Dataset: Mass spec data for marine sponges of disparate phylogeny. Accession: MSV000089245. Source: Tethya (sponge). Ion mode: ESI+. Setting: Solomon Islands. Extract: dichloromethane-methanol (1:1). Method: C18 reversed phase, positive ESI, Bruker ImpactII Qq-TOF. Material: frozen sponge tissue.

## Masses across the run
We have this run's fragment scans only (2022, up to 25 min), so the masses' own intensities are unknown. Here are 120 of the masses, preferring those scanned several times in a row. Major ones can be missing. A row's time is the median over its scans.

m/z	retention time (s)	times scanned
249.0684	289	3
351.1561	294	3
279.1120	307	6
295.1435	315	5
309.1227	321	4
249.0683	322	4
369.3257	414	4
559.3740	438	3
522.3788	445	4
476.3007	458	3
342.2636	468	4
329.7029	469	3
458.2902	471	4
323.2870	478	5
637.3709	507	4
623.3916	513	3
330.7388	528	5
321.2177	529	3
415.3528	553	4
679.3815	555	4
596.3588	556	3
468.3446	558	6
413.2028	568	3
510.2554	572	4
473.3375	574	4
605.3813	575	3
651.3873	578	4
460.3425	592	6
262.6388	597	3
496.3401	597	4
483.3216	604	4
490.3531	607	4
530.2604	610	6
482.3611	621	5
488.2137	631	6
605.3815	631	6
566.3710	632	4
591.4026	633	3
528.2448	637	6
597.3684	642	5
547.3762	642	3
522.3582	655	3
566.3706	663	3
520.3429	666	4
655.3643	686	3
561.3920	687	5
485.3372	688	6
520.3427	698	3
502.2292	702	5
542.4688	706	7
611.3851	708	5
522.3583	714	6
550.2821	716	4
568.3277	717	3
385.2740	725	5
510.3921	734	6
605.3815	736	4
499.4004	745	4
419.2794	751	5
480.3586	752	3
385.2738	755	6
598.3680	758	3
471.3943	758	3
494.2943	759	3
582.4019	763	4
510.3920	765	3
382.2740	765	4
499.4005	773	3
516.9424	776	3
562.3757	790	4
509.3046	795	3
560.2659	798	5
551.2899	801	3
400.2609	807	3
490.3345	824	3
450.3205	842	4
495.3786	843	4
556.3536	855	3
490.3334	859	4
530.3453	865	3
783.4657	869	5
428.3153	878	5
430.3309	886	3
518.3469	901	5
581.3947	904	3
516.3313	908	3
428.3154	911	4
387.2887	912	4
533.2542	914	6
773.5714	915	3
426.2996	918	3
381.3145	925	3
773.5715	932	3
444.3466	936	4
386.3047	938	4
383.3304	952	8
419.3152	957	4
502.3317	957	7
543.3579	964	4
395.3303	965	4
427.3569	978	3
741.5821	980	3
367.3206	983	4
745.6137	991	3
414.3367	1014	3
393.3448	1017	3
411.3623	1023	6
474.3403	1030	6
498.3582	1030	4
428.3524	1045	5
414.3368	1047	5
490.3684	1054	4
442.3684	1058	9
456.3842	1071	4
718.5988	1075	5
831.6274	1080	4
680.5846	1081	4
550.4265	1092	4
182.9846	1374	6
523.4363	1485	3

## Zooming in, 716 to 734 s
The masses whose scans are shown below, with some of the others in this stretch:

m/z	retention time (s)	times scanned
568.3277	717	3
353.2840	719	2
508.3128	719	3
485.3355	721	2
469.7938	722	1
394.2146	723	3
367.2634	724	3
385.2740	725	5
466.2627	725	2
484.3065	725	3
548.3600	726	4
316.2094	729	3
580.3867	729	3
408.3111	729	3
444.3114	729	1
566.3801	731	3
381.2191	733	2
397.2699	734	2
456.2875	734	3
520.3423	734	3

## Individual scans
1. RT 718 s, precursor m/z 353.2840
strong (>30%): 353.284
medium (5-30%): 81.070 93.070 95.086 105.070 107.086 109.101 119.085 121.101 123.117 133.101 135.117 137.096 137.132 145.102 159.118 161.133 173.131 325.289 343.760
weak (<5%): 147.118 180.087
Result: Ion formula probably C25H37O+. Another ion of the same compound would help confirm this. (p = 0.84).
Peak assignments: m/z 81.070 C6H9+; m/z 93.070 C7H9+; m/z 95.086 C7H11+; m/z 105.070 C8H9+; m/z 107.086 C8H11+; m/z 109.101 C8H13+; m/z 119.085 C9H11+; m/z 137.096 C9H13O+; m/z 145.102 C11H13+; m/z 147.118 C11H15+; m/z 159.118 C12H15+; m/z 161.133 C12H17+; m/z 173.131 C13H17+; m/z 325.289 C24H37+ loss of CO; m/z 353.284 C25H37O+ (precursor)

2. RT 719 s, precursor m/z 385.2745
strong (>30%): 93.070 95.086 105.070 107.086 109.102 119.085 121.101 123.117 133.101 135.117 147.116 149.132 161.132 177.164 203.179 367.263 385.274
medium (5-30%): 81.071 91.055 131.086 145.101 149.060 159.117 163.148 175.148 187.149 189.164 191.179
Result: The ion is C25H37O3+. (p = 0.98).
Peak assignments: m/z 81.071 C6H9+; m/z 91.055 C7H7+; m/z 93.070 C7H9+; m/z 95.086 C7H11+; m/z 105.070 C8H9+; m/z 107.086 C8H11+; m/z 109.102 C8H13+; m/z 119.085 C9H11+; m/z 131.086 C10H11+; m/z 145.101 C11H13+; m/z 147.116 C11H15+; m/z 149.060 C9H9O2+; m/z 149.132 C11H17+; m/z 159.117 C12H15+; m/z 161.132 C12H17+; m/z 163.148 C12H19+; m/z 175.148 C13H19+; m/z 177.164 C13H21+; m/z 187.149 C14H19+; m/z 189.164 C14H21+; m/z 191.179 C14H23+; m/z 203.179 C15H23+; m/z 367.263 C25H35O2+ loss of H2O; m/z 385.274 C25H37O3+ (precursor)

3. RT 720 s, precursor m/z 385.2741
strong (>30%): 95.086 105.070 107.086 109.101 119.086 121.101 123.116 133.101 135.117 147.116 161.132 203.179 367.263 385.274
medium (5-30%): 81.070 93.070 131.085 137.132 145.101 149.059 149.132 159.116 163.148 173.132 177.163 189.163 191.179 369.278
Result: The ion is C25H37O3+. (p = 1.00).
Peak assignments: m/z 81.070 C6H9+; m/z 93.070 C7H9+; m/z 95.086 C7H11+; m/z 105.070 C8H9+; m/z 107.086 C8H11+; m/z 109.101 C8H13+; m/z 119.086 C9H11+; m/z 131.085 C10H11+; m/z 145.101 C11H13+; m/z 147.116 C11H15+; m/z 149.059 C9H9O2+; m/z 149.132 C11H17+; m/z 159.116 C12H15+; m/z 161.132 C12H17+; m/z 163.148 C12H19+; m/z 173.132 C13H17+; m/z 177.163 C13H21+; m/z 189.163 C14H21+; m/z 191.179 C14H23+; m/z 203.179 C15H23+; m/z 367.263 C25H35O2+ loss of H2O; m/z 385.274 C25H37O3+ (precursor)

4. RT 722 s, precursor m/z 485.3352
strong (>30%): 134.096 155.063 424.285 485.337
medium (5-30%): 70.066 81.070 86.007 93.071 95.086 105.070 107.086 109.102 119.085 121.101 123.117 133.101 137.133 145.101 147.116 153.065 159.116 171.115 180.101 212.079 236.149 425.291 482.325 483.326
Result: Ion formula probably C29H45N2O4+. (p = 0.56).
Peak assignments: m/z 70.066 C4H8N+; m/z 81.070 C6H9+; m/z 93.071 C7H9+; m/z 95.086 C7H11+; m/z 105.070 C8H9+; m/z 107.086 C8H11+; m/z 109.102 C8H13+; m/z 119.085 C9H11+; m/z 134.096 C9H12N+; m/z 145.101 C11H13+; m/z 147.116 C11H15+; m/z 153.065 C7H9N2O2+; m/z 159.116 C12H15+; m/z 171.115 C13H15+; m/z 180.101 C10H14NO2+; m/z 424.285 C27H38NO3+ loss of C2H7NO; m/z 485.337 C29H45N2O4+ (precursor)

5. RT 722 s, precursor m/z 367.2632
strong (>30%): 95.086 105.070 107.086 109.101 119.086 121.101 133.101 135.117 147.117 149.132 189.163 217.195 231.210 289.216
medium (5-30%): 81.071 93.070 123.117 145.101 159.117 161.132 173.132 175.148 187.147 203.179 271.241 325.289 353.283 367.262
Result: The ion is C25H35O2+. (p = 0.91).
Peak assignments: m/z 81.071 C6H9+; m/z 93.070 C7H9+; m/z 95.086 C7H11+; m/z 105.070 C8H9+; m/z 107.086 C8H11+; m/z 109.101 C8H13+; m/z 119.086 C9H11+; m/z 145.101 C11H13+; m/z 147.117 C11H15+; m/z 149.132 C11H17+; m/z 159.117 C12H15+; m/z 161.132 C12H17+; m/z 173.132 C13H17+; m/z 175.148 C13H19+; m/z 187.147 C14H19+; m/z 189.163 C14H21+; m/z 203.179 C15H23+; m/z 217.195 C16H25+; m/z 231.210 C17H27+; m/z 271.241 C20H31+ loss of C5H4O2; m/z 289.216 C19H29O2+ loss of C6H6

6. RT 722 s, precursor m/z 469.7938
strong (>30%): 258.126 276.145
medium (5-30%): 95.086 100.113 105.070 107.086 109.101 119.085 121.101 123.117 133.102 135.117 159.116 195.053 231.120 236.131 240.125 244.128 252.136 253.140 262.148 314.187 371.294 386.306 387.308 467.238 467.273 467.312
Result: Fragments with one fitting formula: 159.116 C12H15+, 109.101 C8H13+, 107.086 C8H11+, 105.070 C8H9+, 100.113 C6H14N+, 95.086 C7H11+.

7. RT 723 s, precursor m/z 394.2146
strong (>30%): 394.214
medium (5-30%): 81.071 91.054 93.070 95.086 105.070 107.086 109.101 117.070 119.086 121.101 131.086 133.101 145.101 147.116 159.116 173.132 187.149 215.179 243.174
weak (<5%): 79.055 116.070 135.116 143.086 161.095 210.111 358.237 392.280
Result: Precursor loses HCl to 358.237. Fragments with one fitting formula: 173.132 C13H17+, 145.101 C11H13+, 143.086 C11H11+, 131.086 C10H11+, 119.086 C9H11+, 117.070 C9H9+, 116.070 C5H10NO2+, 109.101 C8H13+, 107.086 C8H11+, 105.070 C8H9+, 95.086 C7H11+, 93.070 C7H9+, 91.054 C7H7+, 81.071 C6H9+, 79.055 C6H7+. Commonly read as 91.054 (benzyl or tropylium), though other structures fit. Formula candidates: C21H33NO4P+, score 0.11; C20H32N3O3S+, score 0.10; C28H28NO+, score 0.09.

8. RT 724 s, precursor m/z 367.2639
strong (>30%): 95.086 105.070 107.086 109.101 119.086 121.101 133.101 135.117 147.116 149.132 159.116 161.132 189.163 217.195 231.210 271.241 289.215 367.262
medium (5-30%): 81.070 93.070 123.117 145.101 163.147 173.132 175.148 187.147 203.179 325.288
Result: The ion is C25H35O2+. (p = 0.91).
Peak assignments: m/z 81.070 C6H9+; m/z 93.070 C7H9+; m/z 95.086 C7H11+; m/z 105.070 C8H9+; m/z 107.086 C8H11+; m/z 109.101 C8H13+; m/z 119.086 C9H11+; m/z 145.101 C11H13+; m/z 147.116 C11H15+; m/z 149.132 C11H17+; m/z 159.116 C12H15+; m/z 161.132 C12H17+; m/z 163.147 C12H19+; m/z 173.132 C13H17+; m/z 175.148 C13H19+; m/z 187.147 C14H19+; m/z 189.163 C14H21+; m/z 203.179 C15H23+; m/z 217.195 C16H25+; m/z 231.210 C17H27+; m/z 271.241 C20H31+ loss of C5H4O2; m/z 289.215 C19H29O2+ loss of C6H6

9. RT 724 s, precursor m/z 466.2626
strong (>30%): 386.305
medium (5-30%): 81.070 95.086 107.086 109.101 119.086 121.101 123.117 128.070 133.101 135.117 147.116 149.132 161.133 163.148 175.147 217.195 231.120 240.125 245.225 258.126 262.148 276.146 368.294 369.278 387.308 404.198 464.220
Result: Ion formula probably C25H40NO5S+. (p = 0.56).
Peak assignments: m/z 81.070 C6H9+; m/z 95.086 C7H11+; m/z 107.086 C8H11+; m/z 109.101 C8H13+; m/z 119.086 C9H11+; m/z 128.070 C6H10NO2+; m/z 147.116 C11H15+; m/z 149.132 C11H17+; m/z 161.133 C12H17+; m/z 163.148 C12H19+; m/z 175.147 C13H19+; m/z 217.195 C16H25+; m/z 231.120 C15H19S+; m/z 245.225 C18H29+; m/z 262.148 C12H24NO3S+; m/z 368.294 C25H38NO+ loss of H2O4S; m/z 369.278 C25H37O2+ loss of H3NO3S; m/z 386.305 C25H40NO2+ loss of SO3

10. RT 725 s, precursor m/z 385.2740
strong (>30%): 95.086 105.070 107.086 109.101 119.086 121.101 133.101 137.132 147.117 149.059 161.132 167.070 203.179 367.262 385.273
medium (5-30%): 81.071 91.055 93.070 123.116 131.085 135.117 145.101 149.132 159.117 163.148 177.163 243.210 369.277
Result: The ion is C25H37O3+. (p = 1.00). Class: Prenol lipids.
Peak assignments: m/z 81.071 C6H9+; m/z 91.055 C7H7+; m/z 93.070 C7H9+; m/z 95.086 C7H11+; m/z 105.070 C8H9+; m/z 107.086 C8H11+; m/z 109.101 C8H13+; m/z 119.086 C9H11+; m/z 131.085 C10H11+; m/z 145.101 C11H13+; m/z 147.117 C11H15+; m/z 149.059 C9H9O2+; m/z 149.132 C11H17+; m/z 159.117 C12H15+; m/z 161.132 C12H17+; m/z 163.148 C12H19+; m/z 167.070 C9H11O3+; m/z 177.163 C13H21+; m/z 203.179 C15H23+; m/z 243.210 C18H27+; m/z 367.262 C25H35O2+ loss of H2O; m/z 385.273 C25H37O3+ (precursor)

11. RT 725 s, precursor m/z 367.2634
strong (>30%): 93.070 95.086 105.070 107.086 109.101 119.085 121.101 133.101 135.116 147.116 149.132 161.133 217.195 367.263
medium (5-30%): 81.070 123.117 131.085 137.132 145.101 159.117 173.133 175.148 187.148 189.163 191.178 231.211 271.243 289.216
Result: The ion is C25H35O2+. (p = 0.91).
Peak assignments: m/z 81.070 C6H9+; m/z 93.070 C7H9+; m/z 95.086 C7H11+; m/z 105.070 C8H9+; m/z 107.086 C8H11+; m/z 109.101 C8H13+; m/z 119.085 C9H11+; m/z 131.085 C10H11+; m/z 145.101 C11H13+; m/z 147.116 C11H15+; m/z 149.132 C11H17+; m/z 159.117 C12H15+; m/z 161.133 C12H17+; m/z 173.133 C13H17+; m/z 175.148 C13H19+; m/z 187.148 C14H19+; m/z 189.163 C14H21+; m/z 191.178 C14H23+; m/z 217.195 C16H25+; m/z 231.211 C17H27+; m/z 271.243 C20H31+ loss of C5H4O2; m/z 289.216 C19H29O2+ loss of C6H6

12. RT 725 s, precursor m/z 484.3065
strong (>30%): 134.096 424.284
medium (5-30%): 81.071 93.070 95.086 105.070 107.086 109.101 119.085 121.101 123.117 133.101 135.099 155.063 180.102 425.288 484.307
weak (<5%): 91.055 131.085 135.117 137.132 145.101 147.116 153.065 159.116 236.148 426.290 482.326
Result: C29H42NO5+; most likely C29H41NO5 as [M+H]+. No structure assigned. (p = 0.85).
Peak assignments: m/z 81.071 C6H9+; m/z 91.055 C7H7+; m/z 93.070 C7H9+; m/z 95.086 C7H11+; m/z 105.070 C8H9+; m/z 107.086 C8H11+; m/z 109.101 C8H13+; m/z 119.085 C9H11+; m/z 134.096 C9H12N+; m/z 145.101 C11H13+; m/z 180.102 C10H14NO2+; m/z 236.148 C10H22NO5+; m/z 424.284 C27H38NO3+ loss of C2H4O2; m/z 484.307 C29H42NO5+ (precursor)

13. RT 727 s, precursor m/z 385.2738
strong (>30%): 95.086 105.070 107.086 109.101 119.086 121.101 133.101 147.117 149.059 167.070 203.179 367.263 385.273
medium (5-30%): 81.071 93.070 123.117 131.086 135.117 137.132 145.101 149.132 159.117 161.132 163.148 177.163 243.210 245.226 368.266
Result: The ion is C25H37O3+. (p = 1.00). Class: Prenol lipids.
Peak assignments: m/z 81.071 C6H9+; m/z 93.070 C7H9+; m/z 95.086 C7H11+; m/z 105.070 C8H9+; m/z 107.086 C8H11+; m/z 109.101 C8H13+; m/z 119.086 C9H11+; m/z 131.086 C10H11+; m/z 145.101 C11H13+; m/z 147.117 C11H15+; m/z 149.059 C9H9O2+; m/z 149.132 C11H17+; m/z 159.117 C12H15+; m/z 161.132 C12H17+; m/z 163.148 C12H19+; m/z 167.070 C9H11O3+; m/z 177.163 C13H21+; m/z 203.179 C15H23+; m/z 243.210 C18H27+; m/z 245.226 C18H29+; m/z 367.263 C25H35O2+ loss of H2O; m/z 385.273 C25H37O3+ (precursor)

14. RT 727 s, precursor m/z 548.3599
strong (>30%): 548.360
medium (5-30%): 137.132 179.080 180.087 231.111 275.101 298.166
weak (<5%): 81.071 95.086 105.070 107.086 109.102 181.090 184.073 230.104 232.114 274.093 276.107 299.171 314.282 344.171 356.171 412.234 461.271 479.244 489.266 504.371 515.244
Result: Precursor loses CO2 to 504.371. Fragments with one fitting formula: 109.102 C8H13+, 105.070 C8H9+, 95.086 C7H11+, 81.071 C6H9+.

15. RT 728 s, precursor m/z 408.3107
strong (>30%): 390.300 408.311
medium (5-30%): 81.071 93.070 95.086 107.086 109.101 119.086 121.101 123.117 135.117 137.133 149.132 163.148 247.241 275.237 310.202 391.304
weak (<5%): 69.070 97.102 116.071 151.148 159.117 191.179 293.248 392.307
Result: C24H42NO4+; most likely C24H41NO4 as [M+H]+. No structure assigned. (p = 0.84).
Peak assignments: m/z 81.071 C6H9+; m/z 93.070 C7H9+; m/z 95.086 C7H11+; m/z 107.086 C8H11+; m/z 109.101 C8H13+; m/z 116.071 C5H10NO2+; m/z 119.086 C9H11+; m/z 149.132 C11H17+; m/z 163.148 C12H19+; m/z 247.241 C18H31+; m/z 275.237 C19H31O+; m/z 310.202 C17H28NO4+ loss of C7H14; m/z 390.300 C24H40NO3+ loss of H2O; m/z 408.311 C24H42NO4+ (precursor)

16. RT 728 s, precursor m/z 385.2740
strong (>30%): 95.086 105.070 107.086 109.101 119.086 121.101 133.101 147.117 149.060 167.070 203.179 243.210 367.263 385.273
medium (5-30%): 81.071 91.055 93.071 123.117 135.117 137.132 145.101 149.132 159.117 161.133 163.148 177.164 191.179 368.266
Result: The ion is C25H37O3+. (p = 1.00). Class: Prenol lipids.
Peak assignments: m/z 81.071 C6H9+; m/z 91.055 C7H7+; m/z 93.071 C7H9+; m/z 95.086 C7H11+; m/z 105.070 C8H9+; m/z 107.086 C8H11+; m/z 109.101 C8H13+; m/z 119.086 C9H11+; m/z 145.101 C11H13+; m/z 147.117 C11H15+; m/z 149.060 C9H9O2+; m/z 149.132 C11H17+; m/z 159.117 C12H15+; m/z 161.133 C12H17+; m/z 163.148 C12H19+; m/z 167.070 C9H11O3+; m/z 177.164 C13H21+; m/z 191.179 C14H23+; m/z 203.179 C15H23+; m/z 243.210 C18H27+; m/z 367.263 C25H35O2+ loss of H2O; m/z 385.273 C25H37O3+ (precursor)

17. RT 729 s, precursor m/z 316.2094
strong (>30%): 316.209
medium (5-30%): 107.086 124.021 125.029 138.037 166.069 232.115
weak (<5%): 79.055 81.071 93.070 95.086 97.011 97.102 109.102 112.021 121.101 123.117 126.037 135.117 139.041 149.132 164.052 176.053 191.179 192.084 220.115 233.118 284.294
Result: Ion formula probably C20H30NS+. (p = 0.51).
Peak assignments: m/z 79.055 C6H7+; m/z 81.071 C6H9+; m/z 93.070 C7H9+; m/z 95.086 C7H11+; m/z 97.011 C5H5S+; m/z 97.102 C7H13+; m/z 107.086 C8H11+; m/z 109.102 C8H13+; m/z 112.021 C5H6NS+; m/z 124.021 C6H6NS+; m/z 126.037 C6H8NS+; m/z 138.037 C7H8NS+; m/z 149.132 C11H17+; m/z 164.052 C9H10NS+; m/z 166.069 C9H12NS+; m/z 176.053 C10H10NS+; m/z 191.179 C14H23+; m/z 192.084 C11H14NS+; m/z 220.115 C13H18NS+ loss of C7H12; m/z 232.115 C14H18NS+ loss of C6H12; m/z 316.209 C20H30NS+ (precursor)

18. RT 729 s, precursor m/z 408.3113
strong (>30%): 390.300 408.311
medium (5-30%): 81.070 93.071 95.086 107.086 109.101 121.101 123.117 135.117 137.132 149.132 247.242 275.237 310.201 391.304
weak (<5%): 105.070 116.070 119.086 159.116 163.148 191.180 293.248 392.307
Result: C24H42NO4+; most likely C24H41NO4 as [M+H]+. No structure assigned. (p = 0.84).
Peak assignments: m/z 81.070 C6H9+; m/z 93.071 C7H9+; m/z 95.086 C7H11+; m/z 107.086 C8H11+; m/z 109.101 C8H13+; m/z 149.132 C11H17+; m/z 163.148 C12H19+; m/z 247.242 C18H31+; m/z 275.237 C19H31O+; m/z 310.201 C17H28NO4+ loss of C7H14; m/z 390.300 C24H40NO3+ loss of H2O; m/z 408.311 C24H42NO4+ (precursor)

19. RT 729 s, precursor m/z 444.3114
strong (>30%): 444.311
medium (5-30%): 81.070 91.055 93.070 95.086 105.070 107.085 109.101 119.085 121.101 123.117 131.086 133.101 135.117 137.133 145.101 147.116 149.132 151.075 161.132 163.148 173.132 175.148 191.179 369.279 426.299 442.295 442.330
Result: The ion is C27H42NO4+. (p = 1.00).
Peak assignments: m/z 81.070 C6H9+; m/z 91.055 C7H7+; m/z 93.070 C7H9+; m/z 95.086 C7H11+; m/z 105.070 C8H9+; m/z 107.085 C8H11+; m/z 109.101 C8H13+; m/z 119.085 C9H11+; m/z 131.086 C10H11+; m/z 145.101 C11H13+; m/z 147.116 C11H15+; m/z 149.132 C11H17+; m/z 151.075 C9H11O2+; m/z 161.132 C12H17+; m/z 163.148 C12H19+; m/z 173.132 C13H17+; m/z 175.148 C13H19+; m/z 191.179 C14H23+; m/z 369.279 C25H37O2+ loss of C2H5NO2; m/z 426.299 C27H40NO3+ loss of H2O; m/z 444.311 C27H42NO4+ (precursor)

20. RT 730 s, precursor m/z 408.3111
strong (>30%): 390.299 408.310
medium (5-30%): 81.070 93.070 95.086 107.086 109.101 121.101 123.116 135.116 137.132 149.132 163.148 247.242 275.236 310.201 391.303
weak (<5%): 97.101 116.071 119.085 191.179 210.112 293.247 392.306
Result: C24H42NO4+; most likely C24H41NO4 as [M+H]+. No structure assigned. (p = 0.84).
Peak assignments: m/z 81.070 C6H9+; m/z 93.070 C7H9+; m/z 95.086 C7H11+; m/z 107.086 C8H11+; m/z 109.101 C8H13+; m/z 116.071 C5H10NO2+; m/z 149.132 C11H17+; m/z 163.148 C12H19+; m/z 247.242 C18H31+; m/z 275.236 C19H31O+; m/z 310.201 C17H28NO4+ loss of C7H14; m/z 390.299 C24H40NO3+ loss of H2O; m/z 408.310 C24H42NO4+ (precursor)

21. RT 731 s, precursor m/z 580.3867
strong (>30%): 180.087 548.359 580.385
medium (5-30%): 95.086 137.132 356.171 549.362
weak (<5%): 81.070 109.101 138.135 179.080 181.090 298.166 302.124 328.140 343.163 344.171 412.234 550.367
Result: Precursor loses CH4O to 548.359. Fragments with one fitting formula: 95.086 C7H11+, 81.070 C6H9+. Formula candidates: C32H54NO8+, score 0.23.

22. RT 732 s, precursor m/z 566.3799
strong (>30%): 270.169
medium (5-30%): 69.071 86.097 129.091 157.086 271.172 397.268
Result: Fragments with one fitting formula: 86.097 C5H12N+, 69.071 C5H9+. Commonly read as 86.097 (leucine or isoleucine immonium), though other structures fit.

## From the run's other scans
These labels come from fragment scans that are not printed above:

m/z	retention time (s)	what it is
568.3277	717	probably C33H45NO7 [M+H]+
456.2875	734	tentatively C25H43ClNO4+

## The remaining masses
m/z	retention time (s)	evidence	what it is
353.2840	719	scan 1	tentatively C25H37O+
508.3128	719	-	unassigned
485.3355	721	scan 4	tentatively C29H45N2O4+
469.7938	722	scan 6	unassigned
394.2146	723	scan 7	unassigned
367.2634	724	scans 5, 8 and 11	C25H35O2+
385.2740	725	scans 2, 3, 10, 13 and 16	C25H37O3+
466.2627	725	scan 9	tentatively C25H40NO5S+
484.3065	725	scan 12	probably C29H41NO5 [M+H]+
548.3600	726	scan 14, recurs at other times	unassigned (perhaps background, or a peak's tail)
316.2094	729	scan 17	tentatively C20H30NS+
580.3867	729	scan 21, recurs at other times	unassigned (perhaps background, or a peak's tail)
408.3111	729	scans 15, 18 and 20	probably C24H41NO4 [M+H]+
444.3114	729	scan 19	C27H42NO4+
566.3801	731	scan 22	unassigned
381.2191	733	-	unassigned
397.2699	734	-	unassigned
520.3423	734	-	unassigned